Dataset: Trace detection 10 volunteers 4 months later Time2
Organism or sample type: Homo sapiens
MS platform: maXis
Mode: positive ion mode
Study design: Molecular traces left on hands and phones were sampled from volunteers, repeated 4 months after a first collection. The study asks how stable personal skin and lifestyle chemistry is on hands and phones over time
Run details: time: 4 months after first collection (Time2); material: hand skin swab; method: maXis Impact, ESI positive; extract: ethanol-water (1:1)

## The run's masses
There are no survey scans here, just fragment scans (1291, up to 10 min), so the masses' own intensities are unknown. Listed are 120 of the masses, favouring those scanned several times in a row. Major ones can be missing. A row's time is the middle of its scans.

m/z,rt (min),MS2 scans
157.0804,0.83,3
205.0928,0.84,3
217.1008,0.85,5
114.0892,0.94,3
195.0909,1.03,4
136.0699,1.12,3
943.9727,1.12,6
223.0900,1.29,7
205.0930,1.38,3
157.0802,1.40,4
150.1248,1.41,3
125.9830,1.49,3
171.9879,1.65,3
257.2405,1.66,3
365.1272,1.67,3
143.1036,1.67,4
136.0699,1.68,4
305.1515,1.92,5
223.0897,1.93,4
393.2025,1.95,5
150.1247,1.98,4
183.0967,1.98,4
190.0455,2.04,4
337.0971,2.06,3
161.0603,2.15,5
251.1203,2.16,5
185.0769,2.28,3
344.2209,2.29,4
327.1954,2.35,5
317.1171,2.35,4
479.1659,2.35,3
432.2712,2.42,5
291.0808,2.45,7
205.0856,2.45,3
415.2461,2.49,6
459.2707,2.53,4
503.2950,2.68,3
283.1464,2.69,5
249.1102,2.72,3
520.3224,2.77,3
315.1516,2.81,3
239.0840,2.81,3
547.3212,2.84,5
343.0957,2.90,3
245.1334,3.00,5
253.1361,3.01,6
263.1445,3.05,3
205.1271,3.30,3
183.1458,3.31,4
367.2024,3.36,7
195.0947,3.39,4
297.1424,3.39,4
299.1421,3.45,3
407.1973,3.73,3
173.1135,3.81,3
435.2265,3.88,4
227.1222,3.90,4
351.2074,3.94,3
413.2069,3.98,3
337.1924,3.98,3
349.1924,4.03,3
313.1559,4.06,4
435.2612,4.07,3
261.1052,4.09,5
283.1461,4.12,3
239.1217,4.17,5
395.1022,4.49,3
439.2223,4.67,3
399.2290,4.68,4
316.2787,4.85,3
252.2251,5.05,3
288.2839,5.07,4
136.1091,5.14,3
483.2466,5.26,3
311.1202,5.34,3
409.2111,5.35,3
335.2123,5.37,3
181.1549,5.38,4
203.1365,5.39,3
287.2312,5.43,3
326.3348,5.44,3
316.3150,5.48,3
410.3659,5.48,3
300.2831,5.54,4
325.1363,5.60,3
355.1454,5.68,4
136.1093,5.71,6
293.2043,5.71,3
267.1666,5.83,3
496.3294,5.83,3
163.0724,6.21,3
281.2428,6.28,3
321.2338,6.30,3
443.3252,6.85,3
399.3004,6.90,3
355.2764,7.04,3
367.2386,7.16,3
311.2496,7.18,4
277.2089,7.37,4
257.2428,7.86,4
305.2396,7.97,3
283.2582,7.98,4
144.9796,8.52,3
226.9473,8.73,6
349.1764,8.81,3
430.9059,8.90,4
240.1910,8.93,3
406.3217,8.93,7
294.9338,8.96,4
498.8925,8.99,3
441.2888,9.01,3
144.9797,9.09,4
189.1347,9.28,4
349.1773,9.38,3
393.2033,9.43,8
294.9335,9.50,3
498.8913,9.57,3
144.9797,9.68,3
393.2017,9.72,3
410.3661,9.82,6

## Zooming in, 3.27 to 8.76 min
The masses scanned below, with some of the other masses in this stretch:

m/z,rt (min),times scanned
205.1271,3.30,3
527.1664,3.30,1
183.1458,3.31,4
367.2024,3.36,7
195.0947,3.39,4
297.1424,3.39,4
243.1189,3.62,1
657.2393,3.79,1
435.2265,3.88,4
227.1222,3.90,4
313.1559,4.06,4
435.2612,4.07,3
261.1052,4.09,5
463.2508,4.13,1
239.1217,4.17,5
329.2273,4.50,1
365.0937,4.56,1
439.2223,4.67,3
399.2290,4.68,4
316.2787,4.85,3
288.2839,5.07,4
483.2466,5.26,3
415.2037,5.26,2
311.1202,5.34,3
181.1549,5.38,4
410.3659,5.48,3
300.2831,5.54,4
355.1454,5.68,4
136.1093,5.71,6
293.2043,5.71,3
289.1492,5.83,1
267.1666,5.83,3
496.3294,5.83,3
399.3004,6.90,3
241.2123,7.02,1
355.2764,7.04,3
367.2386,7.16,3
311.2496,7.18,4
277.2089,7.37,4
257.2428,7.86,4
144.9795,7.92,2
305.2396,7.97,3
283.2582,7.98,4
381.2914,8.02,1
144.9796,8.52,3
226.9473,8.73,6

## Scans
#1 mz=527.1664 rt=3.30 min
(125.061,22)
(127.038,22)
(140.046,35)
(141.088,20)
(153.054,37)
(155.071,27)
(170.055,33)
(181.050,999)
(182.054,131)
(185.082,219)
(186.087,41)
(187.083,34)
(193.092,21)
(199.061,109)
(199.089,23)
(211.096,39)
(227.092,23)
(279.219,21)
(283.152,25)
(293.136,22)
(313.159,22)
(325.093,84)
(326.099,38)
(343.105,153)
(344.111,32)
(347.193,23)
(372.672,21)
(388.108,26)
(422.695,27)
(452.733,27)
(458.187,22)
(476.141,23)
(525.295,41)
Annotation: Tentatively COc1cc(C(=O)OCC2OC(Oc3cc(OC)c(OC)c(OC)c3)C(O)C(O)C2O)cc(OC)c1O or a related isomer (C24H30O13, [M+H]+). Class: Tannins.
Chance of each structure for C24H30O13 [M+H]+: COc1cc(C(=O)OCC2OC(Oc3cc(OC)c(OC)c(OC)c3)C(O)C(O)C2O)cc(OC)c1O (0.12); COc1cc(OC)c(OC2OC(COC(=O)c3cc(OC)c(O)c(OC)c3)C(O)C(O)C2O)c(OC)c1 (in silico) (0.04); other (0.84)
Annotated peaks: m/z 181.050 C9H9O4+; m/z 185.082 C9H13O4+; m/z 199.061 C9H11O5+; m/z 325.093 C15H17O8+; m/z 343.105 C15H19O9+ (C9H12O4 lost)

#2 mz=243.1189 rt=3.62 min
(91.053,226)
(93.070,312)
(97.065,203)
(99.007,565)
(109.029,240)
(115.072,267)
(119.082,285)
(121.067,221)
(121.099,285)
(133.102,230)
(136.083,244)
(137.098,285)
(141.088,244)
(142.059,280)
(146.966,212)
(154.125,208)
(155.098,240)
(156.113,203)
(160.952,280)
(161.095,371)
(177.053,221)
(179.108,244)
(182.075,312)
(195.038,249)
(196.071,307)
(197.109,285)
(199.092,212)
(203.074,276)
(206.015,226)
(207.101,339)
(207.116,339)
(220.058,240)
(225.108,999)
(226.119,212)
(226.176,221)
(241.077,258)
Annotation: Ion formula probably C12H19O5+. A better scan would help confirm this.

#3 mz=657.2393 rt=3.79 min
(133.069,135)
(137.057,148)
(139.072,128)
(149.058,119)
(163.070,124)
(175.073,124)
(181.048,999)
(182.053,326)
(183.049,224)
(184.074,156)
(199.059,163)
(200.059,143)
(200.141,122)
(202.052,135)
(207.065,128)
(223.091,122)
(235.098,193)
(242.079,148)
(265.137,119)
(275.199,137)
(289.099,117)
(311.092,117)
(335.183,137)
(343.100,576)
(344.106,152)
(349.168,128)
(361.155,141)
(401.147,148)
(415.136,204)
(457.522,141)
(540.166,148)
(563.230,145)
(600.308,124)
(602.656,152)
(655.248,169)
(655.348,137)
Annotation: Ion formula probably C30H41O16+.
Annotated peaks: m/z 149.058 C9H9O2+; m/z 175.073 C11H11O2+; m/z 181.048 C9H9O4+; m/z 183.049 C5H11O7+; m/z 199.059 C9H11O5+; m/z 207.065 C11H11O4+; m/z 235.098 C13H15O4+; m/z 275.199 C18H27O2+; m/z 289.099 C23H13+; m/z 311.092 C18H15O5+; m/z 349.168 C19H25O6+; m/z 361.155 C27H21O+; m/z 401.147 C18H25O10+; m/z 415.136 C22H23O8+

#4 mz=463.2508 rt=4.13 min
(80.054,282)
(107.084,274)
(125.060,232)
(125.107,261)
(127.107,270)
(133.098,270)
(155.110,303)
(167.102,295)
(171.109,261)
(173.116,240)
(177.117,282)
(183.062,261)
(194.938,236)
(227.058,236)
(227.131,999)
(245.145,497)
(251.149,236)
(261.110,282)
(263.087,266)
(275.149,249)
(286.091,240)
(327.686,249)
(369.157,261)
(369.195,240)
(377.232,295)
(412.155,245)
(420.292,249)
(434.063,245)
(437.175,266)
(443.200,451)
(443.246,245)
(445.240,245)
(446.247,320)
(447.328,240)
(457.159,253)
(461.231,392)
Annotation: Ion formula probably C22H39O10+. A better scan would help confirm this. Much of the strong signal is not assigned to this ion.

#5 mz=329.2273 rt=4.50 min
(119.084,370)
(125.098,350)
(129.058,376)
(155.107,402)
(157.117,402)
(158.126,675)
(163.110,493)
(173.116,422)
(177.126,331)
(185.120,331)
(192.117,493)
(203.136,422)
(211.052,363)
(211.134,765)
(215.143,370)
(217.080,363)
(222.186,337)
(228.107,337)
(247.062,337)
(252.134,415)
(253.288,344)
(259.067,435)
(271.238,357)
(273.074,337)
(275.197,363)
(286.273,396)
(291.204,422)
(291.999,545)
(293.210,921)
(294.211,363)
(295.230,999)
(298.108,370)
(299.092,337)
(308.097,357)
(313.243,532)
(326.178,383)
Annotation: Ion formula probably C18H33O5+. A better scan would help confirm this. Much of the strong signal is not assigned to this ion.

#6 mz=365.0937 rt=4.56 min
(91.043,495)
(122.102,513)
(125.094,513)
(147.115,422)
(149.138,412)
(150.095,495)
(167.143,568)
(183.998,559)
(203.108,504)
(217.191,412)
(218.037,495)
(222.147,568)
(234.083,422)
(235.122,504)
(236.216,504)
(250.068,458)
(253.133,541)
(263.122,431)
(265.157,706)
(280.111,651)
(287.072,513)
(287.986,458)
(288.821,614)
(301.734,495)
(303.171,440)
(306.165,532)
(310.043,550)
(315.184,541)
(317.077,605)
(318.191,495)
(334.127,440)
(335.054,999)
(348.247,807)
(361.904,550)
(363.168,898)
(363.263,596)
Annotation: Ion formula probably C19H18NaO6+. This ion alone may not settle the call. Much of the strong signal is not assigned to this ion.

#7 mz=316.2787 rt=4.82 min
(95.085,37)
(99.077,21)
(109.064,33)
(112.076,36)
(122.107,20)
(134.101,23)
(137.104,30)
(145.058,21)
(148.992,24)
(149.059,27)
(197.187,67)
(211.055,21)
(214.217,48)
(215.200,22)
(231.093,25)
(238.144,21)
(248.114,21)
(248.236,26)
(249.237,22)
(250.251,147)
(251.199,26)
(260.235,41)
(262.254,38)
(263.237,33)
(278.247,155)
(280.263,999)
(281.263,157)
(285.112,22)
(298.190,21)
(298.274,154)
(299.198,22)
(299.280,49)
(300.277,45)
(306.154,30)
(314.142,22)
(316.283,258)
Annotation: Ion formula probably C18H38NO3+.
Annotated peaks: m/z 214.217 C13H28NO+ (C5H10O2 lost); m/z 250.251 C17H32N+; m/z 280.263 C18H34NO+ (2 H2O lost); m/z 298.274 C18H36NO2+ (H2O lost); m/z 316.283 C18H38NO3+ precursor

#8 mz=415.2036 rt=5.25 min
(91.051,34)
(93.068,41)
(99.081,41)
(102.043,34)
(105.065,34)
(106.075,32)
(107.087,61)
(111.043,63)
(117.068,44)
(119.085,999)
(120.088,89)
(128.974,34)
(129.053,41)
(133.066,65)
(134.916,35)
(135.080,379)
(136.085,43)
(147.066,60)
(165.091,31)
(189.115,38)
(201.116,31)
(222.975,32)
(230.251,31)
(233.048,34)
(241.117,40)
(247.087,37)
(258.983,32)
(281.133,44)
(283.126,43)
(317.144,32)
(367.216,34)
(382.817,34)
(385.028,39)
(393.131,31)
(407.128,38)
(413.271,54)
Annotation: Ion formula probably C22H32NaO6+. A better scan would help confirm this.
Chance of each structure for C22H32O6 [M+Na]+: CC(=O)OCC(=CC(=O)O)CCC1C(C=O)=CC(O)C2C(C)(C)CCCC12C (0.10); other (0.90)
Annotated peaks: m/z 99.081 C6H11O+; m/z 107.087 C8H11+; m/z 119.085 C9H11+; m/z 133.066 C9H9O+; m/z 135.080 C9H11O+; m/z 147.066 C6H11O4+; m/z 281.133 C13H22NaO5+ (C9H10O lost)

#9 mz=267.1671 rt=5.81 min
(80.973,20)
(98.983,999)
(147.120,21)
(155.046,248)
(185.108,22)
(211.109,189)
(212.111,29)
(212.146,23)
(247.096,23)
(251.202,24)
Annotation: [M+H]+ of C12H27O4P, probably Tributyl phosphate, CCCCOP(=O)(OCCCC)OCCCC.
Chance of each structure for C12H27O4P [M+H]+: Tributyl phosphate, CCCCOP(=O)(OCCCC)OCCCC (0.76); Triisobutyl phosphate, CC(C)COP(=O)(OCC(C)C)OCC(C)C (0.06); other (0.18)
Annotated peaks: m/z 98.983 H4O4P+ (C12H24 lost); m/z 155.046 C4H12O4P+ (C8H16 lost); m/z 211.109 C8H20O4P+ from *OP(=O)(OCCCC)OCCCC

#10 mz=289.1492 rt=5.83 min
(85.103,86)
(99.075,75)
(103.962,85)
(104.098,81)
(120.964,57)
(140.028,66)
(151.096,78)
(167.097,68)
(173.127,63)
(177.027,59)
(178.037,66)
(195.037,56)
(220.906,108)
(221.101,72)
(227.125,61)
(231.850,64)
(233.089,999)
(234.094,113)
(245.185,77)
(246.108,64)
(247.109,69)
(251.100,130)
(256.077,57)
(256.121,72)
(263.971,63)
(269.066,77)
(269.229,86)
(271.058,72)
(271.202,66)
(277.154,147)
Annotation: Appears at about the same time as scan 9, and together they fit one molecule, C12H27O4P, as [M+H]+ there and [M+Na]+ here. Going by this scan only: [M+Na]+ of C12H27O4P; best candidate, uncertain: Triisobutyl phosphate, CC(C)COP(=O)(OCC(C)C)OCC(C)C. A better scan would help confirm this.
Chance of each structure for C12H27O4P [M+Na]+: Triisobutyl phosphate, CC(C)COP(=O)(OCC(C)C)OCC(C)C (0.70); other (0.30)
Annotated peaks: m/z 85.103 C6H13+; m/z 177.027 C4H11NaO4P+ (C8H16 lost); m/z 233.089 C8H19NaO4P+ (C4H8 lost); m/z 247.109 C9H21NaO4P+ (C3H6 lost)

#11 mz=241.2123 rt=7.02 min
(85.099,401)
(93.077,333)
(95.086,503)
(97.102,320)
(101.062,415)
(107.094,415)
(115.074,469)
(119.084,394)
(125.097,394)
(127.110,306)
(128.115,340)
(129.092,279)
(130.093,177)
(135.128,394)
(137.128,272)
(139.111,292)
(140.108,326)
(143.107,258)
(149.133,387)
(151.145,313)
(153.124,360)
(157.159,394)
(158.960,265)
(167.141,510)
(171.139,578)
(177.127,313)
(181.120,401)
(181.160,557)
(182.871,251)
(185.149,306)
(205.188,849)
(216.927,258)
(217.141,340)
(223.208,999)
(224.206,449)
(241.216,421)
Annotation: Ion formula probably C15H29O2+. A better scan would help confirm this.

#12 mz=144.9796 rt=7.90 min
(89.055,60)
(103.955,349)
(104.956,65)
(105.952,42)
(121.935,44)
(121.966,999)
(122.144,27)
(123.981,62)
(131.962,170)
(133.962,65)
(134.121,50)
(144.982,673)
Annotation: Likely inorganic or metal-containing ion.

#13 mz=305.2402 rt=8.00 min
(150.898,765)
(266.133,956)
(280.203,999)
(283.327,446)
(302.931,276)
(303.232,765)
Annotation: Ion formula probably C18H34NaO2+. This ion alone may not settle the call.

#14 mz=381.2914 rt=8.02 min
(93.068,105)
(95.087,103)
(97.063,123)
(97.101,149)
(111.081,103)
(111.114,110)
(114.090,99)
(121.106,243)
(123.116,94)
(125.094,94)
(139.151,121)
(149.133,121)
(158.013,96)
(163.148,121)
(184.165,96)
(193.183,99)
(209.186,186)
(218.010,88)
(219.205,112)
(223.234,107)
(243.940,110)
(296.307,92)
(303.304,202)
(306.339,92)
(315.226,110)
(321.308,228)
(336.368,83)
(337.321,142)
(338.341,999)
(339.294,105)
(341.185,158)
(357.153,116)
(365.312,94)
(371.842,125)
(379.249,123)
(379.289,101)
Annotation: Ion formula probably C21H42NaO4+. This ion alone may not settle the call.

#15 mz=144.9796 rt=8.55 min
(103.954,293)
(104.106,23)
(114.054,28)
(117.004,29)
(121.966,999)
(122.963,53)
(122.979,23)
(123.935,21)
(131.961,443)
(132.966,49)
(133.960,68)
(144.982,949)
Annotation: Likely inorganic or metal-containing ion.

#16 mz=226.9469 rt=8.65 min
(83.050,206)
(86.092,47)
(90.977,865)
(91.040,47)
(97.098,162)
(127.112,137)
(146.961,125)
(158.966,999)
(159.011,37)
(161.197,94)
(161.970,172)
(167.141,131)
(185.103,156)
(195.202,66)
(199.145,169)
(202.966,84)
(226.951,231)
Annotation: Likely inorganic or metal-containing ion. A better scan would help confirm this.

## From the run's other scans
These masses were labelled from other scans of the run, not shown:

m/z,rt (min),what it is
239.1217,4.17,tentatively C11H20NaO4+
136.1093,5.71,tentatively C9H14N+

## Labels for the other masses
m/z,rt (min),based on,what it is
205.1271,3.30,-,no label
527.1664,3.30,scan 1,"tentatively COc1cc(C(=O)OCC2OC(Oc3cc(OC)c(OC)c(OC)c3)C(O)C(O)C2O)cc(OC)c1O or an isomer, C24H30O13 [M+H]+"
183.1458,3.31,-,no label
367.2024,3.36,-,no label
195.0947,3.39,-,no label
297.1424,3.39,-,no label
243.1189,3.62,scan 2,tentatively C12H19O5+
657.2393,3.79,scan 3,tentatively C30H41O16+
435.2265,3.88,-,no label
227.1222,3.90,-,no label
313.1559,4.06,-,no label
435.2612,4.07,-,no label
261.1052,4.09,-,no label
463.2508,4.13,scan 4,tentatively C22H39O10+ (the spectrum may be mixed)
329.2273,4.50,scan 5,tentatively C18H33O5+ (the spectrum may be mixed)
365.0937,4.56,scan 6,tentatively C19H18NaO6+ (the spectrum may be mixed)
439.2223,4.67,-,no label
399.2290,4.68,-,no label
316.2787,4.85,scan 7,tentatively C18H38NO3+
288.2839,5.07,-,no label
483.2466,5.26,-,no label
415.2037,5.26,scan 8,tentatively C22H32NaO6+
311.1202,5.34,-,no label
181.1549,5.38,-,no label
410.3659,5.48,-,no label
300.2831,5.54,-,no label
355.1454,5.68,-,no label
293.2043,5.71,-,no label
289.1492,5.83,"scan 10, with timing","tentatively Triisobutyl phosphate, C12H27O4P [M+Na]+, usually a lab contaminant, though it may just be [M+Na]+ of the molecule that gives 267.1666 (likely Tributyl phosphate), usually a lab contaminant"
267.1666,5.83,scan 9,"likely Tributyl phosphate, C12H27O4P [M+H]+, usually a lab contaminant"
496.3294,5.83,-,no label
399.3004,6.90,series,"probably a PEG-type polymer or detergent, in a series 44.026 Da apart in neutral mass"
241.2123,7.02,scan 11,tentatively C15H29O2+
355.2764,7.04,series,"probably a PEG-type polymer or detergent, in a series 44.026 Da apart in neutral mass"
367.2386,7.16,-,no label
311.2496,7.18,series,"probably a PEG-type polymer or detergent, in a series 44.026 Da apart in neutral mass"
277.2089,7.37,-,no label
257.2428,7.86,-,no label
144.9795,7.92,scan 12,probably an inorganic or metal-containing ion
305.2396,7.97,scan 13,tentatively C18H34NaO2+
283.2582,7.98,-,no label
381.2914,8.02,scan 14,tentatively C21H42NaO4+
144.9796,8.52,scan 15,probably an inorganic or metal-containing ion
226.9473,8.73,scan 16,probably an inorganic or metal-containing ion